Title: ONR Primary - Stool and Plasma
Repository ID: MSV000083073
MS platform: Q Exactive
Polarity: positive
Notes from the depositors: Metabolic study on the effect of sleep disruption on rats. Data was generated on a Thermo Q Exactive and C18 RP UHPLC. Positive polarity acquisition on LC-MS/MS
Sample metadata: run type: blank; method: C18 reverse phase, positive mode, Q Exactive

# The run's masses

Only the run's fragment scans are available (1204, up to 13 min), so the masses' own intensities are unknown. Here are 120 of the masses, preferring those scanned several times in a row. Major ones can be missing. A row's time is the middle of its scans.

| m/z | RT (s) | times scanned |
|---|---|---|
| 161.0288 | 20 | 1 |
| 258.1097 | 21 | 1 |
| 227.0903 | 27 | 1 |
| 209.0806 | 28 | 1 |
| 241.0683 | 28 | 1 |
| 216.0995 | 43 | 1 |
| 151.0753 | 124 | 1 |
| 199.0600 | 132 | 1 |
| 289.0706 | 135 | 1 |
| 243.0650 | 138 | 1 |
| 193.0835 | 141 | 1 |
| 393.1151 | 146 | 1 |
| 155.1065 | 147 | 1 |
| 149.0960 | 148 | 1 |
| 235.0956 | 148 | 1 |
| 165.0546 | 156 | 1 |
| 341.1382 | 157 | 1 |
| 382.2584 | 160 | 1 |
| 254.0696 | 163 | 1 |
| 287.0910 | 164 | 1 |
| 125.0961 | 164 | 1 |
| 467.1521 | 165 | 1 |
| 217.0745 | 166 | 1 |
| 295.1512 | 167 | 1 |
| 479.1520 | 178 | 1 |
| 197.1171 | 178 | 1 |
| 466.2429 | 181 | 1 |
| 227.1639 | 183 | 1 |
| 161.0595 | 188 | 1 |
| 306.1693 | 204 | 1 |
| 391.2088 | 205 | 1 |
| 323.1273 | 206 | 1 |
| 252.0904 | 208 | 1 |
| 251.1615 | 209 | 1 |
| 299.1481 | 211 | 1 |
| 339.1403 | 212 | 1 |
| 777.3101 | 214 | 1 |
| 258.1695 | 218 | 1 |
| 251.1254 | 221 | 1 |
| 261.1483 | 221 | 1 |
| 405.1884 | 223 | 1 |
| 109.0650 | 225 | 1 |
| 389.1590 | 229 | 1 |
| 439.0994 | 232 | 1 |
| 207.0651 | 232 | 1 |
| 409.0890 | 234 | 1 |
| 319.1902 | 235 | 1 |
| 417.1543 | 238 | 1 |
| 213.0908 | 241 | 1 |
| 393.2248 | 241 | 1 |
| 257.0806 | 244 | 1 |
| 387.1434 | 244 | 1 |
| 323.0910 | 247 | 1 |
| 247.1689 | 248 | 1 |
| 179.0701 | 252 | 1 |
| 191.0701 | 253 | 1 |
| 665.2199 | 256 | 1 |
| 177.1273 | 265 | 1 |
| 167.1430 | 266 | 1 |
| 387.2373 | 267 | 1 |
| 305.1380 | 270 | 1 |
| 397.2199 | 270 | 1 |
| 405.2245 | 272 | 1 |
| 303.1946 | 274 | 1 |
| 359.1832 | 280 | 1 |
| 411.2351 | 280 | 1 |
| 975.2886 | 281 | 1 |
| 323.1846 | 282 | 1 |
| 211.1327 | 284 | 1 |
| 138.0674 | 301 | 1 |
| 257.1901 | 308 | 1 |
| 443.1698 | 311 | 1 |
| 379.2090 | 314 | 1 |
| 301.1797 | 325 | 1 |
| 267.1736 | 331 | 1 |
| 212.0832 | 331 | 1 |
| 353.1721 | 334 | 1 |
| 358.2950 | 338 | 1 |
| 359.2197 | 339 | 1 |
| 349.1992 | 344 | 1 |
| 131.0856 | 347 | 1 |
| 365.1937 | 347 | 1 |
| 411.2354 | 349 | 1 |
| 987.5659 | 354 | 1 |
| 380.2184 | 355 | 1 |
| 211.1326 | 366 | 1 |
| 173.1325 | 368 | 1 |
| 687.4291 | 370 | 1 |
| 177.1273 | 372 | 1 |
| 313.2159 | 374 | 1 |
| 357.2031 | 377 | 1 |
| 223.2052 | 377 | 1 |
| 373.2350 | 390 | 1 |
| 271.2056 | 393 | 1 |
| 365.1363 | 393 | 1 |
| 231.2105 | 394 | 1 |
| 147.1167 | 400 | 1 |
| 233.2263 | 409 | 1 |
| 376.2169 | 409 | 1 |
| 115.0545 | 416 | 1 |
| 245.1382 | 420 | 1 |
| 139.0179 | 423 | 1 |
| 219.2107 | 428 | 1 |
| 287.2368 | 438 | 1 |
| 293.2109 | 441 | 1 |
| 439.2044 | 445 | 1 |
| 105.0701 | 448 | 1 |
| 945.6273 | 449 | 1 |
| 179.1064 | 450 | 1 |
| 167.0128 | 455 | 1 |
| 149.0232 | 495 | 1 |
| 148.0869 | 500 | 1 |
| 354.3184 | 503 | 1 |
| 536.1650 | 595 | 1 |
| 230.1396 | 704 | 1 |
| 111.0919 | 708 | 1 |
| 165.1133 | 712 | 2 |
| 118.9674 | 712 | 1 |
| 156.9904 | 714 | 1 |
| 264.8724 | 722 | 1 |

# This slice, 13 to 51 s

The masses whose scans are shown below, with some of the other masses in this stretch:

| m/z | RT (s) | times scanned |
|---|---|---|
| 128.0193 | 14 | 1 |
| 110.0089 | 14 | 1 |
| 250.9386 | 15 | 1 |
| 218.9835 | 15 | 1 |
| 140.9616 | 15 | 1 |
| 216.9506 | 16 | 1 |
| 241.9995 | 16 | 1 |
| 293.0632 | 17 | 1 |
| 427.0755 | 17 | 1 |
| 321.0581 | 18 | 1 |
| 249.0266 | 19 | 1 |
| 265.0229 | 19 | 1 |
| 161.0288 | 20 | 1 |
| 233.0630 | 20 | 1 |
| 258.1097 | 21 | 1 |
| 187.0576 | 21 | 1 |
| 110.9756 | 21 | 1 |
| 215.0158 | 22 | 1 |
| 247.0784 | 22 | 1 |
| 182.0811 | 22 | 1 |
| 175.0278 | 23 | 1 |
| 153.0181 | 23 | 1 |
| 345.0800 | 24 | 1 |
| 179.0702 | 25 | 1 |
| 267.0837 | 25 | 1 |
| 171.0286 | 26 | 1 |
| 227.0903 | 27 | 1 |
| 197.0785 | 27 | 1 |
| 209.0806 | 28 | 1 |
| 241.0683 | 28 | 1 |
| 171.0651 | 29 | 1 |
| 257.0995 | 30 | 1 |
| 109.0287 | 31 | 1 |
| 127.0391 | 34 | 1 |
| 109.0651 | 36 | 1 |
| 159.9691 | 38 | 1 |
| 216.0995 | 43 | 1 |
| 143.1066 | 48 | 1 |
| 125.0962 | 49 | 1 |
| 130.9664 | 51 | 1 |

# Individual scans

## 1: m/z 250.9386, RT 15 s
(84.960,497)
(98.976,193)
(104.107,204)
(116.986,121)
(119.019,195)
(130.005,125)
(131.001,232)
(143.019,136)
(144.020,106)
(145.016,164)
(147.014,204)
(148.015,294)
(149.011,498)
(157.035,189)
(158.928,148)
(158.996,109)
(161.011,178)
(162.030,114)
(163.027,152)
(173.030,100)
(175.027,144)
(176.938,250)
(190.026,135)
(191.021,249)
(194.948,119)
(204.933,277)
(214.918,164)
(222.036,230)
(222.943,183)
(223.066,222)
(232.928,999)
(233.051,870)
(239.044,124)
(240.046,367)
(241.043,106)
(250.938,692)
Neutral losses: H2O to 232.928, 2 H2O to 214.918, CH2O2 to 204.933, C2H2O3 to 176.938.

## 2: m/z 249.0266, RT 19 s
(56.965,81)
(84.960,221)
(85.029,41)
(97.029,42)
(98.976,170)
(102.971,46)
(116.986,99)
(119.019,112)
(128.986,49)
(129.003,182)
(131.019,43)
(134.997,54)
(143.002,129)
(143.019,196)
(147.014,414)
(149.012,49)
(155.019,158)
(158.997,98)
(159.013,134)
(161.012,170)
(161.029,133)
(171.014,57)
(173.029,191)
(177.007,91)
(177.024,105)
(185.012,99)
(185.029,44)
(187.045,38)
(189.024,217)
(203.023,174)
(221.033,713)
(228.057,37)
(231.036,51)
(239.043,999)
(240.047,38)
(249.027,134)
Neutral losses: CO to 221.033, CH2O2 to 203.023.

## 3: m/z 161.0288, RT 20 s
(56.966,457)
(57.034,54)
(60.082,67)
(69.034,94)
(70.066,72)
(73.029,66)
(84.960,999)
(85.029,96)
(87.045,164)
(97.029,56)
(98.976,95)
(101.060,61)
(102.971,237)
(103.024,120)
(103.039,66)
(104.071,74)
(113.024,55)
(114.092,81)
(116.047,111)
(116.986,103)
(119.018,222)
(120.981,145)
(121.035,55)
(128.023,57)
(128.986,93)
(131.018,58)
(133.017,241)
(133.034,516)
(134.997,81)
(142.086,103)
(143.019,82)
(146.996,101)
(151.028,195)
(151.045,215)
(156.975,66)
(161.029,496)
Neutral losses: CO to 133.034, C2H2O to 119.018. Fragments with one fitting formula: 113.024 C5H5O3+, 103.039 C4H7O3+, 101.060 C5H9O2+, 97.029 C5H5O2+, 87.045 C4H7O2+, 85.029 C4H5O2+, 73.029 C3H5O2+, 69.034 C4H5O+.

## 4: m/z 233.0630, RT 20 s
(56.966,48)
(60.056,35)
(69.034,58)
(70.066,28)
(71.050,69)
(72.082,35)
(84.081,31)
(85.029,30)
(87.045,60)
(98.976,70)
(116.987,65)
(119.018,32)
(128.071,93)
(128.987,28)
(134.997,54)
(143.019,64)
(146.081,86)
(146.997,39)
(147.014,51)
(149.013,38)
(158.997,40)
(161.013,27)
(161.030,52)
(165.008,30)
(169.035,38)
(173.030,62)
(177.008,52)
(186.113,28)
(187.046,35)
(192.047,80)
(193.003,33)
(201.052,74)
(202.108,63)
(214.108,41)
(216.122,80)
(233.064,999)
Fragments with one fitting formula: 128.071 C6H10NO2+, 87.045 C4H7O2+.

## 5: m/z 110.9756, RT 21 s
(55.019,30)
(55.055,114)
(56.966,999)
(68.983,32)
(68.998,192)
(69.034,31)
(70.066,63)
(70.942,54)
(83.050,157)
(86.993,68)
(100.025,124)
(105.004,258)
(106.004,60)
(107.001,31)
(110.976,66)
Probably not a sample metabolite as such: calcium adduct ion, CaC3H3O2+. (p = 0.53)

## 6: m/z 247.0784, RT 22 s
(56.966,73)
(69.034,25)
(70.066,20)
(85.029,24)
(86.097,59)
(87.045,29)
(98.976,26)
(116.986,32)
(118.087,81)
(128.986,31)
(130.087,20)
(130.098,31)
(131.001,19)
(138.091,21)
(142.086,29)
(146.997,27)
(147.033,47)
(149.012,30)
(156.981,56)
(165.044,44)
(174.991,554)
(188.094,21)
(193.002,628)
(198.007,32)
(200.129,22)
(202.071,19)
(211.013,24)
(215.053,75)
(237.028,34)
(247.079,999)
Neutral losses: CH4O to 215.053.

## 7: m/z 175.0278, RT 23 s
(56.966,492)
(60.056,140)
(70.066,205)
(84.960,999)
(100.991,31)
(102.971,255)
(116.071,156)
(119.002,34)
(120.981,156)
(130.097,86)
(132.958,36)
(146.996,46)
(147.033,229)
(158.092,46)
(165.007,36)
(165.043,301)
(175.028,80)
Probably not a sample metabolite as such: calcium adduct ion, CaC5H11O4+. (p = 0.51)

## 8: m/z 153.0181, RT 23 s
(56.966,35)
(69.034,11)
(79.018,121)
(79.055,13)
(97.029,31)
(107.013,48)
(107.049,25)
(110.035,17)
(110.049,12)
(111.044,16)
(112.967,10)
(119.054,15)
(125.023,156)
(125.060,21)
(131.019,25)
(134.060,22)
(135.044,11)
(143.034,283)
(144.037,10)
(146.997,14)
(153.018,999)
The ion is C7H5O4+. (p = 1.00).
Peak assignments: 79.018 = C5H3O+ | 97.029 = C5H5O2+ | 125.023 = C6H5O3+ | 153.018 = precursor

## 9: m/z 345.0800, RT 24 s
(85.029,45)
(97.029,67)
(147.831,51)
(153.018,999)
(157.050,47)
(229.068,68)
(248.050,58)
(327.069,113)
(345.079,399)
Fragments with one fitting formula: 97.029 C5H5O2+. Ranked ion formulas (unconfirmed): C12H18NaO10+ 0.42.

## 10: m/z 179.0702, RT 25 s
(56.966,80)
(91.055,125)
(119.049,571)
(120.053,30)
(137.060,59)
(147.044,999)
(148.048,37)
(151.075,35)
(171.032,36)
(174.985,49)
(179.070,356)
[M+H]+ of C10H10O3; probably Methyl 4-hydroxycinnamate, COC(=O)C=Cc1ccc(O)cc1 or a near isomer. (p = 0.73).
Possible structures for C10H10O3 [M+H]+ (probability): Methyl 4-hydroxycinnamate, COC(=O)C=Cc1ccc(O)cc1 0.32 | methyl (2E)-3-(3-hydroxyphenyl)acrylate, COC(=O)C=Cc1cccc(O)c1 0.04 | none of these 0.64
Peak assignments: 91.055 = C7H7+ | 119.049 = C8H7O+ | 137.060 = C8H9O2+ | 147.044 = C9H7O2+ | 179.070 = precursor

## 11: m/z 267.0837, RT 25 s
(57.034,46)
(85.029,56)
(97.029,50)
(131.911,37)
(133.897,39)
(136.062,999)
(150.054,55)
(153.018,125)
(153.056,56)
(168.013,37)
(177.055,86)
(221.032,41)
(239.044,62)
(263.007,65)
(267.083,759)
The ion is C11H16NaO6+. Another ion of the same compound would help confirm this. Some main peaks are unassigned, so the spectrum may be mixed.

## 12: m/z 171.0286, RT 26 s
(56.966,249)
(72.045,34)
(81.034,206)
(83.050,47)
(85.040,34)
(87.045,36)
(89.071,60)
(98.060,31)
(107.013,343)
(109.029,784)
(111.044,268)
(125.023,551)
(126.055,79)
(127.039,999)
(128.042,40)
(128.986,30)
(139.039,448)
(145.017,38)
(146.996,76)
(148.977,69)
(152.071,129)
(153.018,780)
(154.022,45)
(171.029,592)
Level 3: C7H6O5 | [M+H]+ | Gallic acid or isomer | O=C(O)c1cc(O)c(O)c(O)c1.
Peak assignments: 81.034 = C5H5O+ | 109.029 = C6H5O2+ | 125.023 = C6H5O3+ | 127.039 = C6H7O3+ | 153.018 = C7H5O4+ | 171.029 = precursor

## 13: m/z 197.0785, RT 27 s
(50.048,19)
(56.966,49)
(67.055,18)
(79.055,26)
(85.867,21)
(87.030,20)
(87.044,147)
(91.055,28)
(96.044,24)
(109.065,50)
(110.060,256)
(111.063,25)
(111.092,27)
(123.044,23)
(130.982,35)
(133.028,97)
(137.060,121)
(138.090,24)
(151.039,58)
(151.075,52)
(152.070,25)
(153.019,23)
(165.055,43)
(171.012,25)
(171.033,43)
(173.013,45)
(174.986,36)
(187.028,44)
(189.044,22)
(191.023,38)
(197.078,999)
Best ion formula, uncertain: C8H14NaO4+. This spectrum alone may not be enough to confirm it.

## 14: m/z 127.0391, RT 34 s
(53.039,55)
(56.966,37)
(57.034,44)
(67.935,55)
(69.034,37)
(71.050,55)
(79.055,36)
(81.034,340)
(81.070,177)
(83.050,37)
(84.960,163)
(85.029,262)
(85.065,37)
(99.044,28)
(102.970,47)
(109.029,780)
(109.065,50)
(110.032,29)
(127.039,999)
The ion is C6H7O3+. (p = 1.00).
Peak assignments: 53.039 = C4H5+ | 57.034 = C3H5O+ | 69.034 = C4H5O+ | 71.050 = C4H7O+ | 81.034 = C5H5O+ | 83.050 = C5H7O+ | 85.029 = C4H5O2+ | 109.029 = C6H5O2+ | 127.039 = precursor

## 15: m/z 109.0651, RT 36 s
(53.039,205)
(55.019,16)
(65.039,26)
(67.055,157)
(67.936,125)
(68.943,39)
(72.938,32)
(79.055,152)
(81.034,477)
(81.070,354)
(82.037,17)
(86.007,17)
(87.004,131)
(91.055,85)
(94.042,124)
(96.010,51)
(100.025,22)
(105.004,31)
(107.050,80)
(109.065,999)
Likely formula C7H8O ([M+H]+, ion C7H9O+). (p = 0.86).
Peak assignments: 53.039 = C4H5+ | 65.039 = C5H5+ | 67.055 = C5H7+ | 79.055 = C6H7+ | 81.034 = C5H5O+ | 81.070 = C6H9+ | 91.055 = C7H7+ | 94.042 = C6H6O+• | 109.065 = precursor

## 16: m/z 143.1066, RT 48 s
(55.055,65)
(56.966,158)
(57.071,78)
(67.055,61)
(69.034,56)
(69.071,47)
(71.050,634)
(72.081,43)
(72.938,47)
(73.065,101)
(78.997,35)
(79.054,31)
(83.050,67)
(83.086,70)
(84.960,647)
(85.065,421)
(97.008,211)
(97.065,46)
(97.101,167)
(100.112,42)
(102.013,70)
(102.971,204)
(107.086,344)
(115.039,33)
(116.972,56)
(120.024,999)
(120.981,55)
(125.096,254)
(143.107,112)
The ion is C8H15O2+.

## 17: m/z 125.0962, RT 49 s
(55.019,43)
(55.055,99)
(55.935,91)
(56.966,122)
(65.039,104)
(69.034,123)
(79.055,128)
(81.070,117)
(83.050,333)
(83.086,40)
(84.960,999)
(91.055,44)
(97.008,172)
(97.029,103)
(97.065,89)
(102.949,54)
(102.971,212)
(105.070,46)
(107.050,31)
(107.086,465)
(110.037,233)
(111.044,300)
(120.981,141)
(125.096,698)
Likely formula C8H12O ([M+H]+, ion C8H13O+). Some main peaks are unassigned, so the spectrum may be mixed.

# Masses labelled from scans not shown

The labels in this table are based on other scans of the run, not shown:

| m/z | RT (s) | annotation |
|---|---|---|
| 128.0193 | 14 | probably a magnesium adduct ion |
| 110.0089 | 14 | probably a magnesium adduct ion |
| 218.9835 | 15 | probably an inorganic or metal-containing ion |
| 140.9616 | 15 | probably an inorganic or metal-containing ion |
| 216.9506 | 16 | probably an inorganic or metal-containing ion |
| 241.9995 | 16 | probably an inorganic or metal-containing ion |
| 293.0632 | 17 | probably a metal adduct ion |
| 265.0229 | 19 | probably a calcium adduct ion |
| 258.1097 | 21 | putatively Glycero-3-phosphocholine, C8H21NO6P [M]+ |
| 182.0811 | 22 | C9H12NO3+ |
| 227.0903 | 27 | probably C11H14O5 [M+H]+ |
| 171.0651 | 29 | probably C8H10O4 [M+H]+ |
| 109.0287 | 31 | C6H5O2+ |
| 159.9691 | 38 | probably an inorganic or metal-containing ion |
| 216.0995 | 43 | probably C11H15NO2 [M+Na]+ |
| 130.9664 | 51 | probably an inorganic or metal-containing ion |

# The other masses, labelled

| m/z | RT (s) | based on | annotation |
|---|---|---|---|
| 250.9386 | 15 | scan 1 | unlabelled |
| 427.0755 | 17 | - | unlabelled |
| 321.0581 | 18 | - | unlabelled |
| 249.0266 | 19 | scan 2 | unlabelled |
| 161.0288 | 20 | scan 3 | unlabelled |
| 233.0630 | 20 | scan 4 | unlabelled |
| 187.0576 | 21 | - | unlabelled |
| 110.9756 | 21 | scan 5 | probably a calcium adduct ion |
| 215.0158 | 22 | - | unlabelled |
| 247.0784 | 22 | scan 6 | unlabelled |
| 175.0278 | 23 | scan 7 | probably a calcium adduct ion |
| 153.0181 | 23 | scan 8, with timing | probably [M+H-H2O]+ of the molecule that gives 171.0286 (tentatively Gallic acid or an isomer) |
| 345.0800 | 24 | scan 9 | unlabelled |
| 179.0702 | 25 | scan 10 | likely Methyl 4-hydroxycinnamate or an isomer, C10H10O3 [M+H]+ |
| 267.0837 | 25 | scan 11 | probably C11H16NaO6+ (the spectrum may be mixed) |
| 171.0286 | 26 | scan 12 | tentatively Gallic acid or an isomer, C7H6O5 [M+H]+ |
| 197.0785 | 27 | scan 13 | tentatively C8H14NaO4+ |
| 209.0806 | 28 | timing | probably [M+H-H2O]+ of the molecule that gives 227.0903 (C11H14O5) |
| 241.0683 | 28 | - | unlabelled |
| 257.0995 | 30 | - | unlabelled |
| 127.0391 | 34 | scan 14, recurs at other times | C6H7O3+ (perhaps background, or a peak's tail) |
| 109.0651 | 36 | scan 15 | probably C7H8O [M+H]+ |
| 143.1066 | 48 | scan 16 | probably C8H15O2+ |
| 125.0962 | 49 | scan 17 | probably C8H12O [M+H]+ (the spectrum may be mixed) |

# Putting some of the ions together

- At 26 s, 2 masses probably come from one molecule, tentatively Gallic acid or an isomer (C7H6O5): 171.0286 [M+H]+ and 153.0181 [M+H-H2O]+.
- At 27 s, 2 masses probably come from one molecule, C11H14O5: 227.0903 [M+H]+ and 209.0806 [M+H-H2O]+.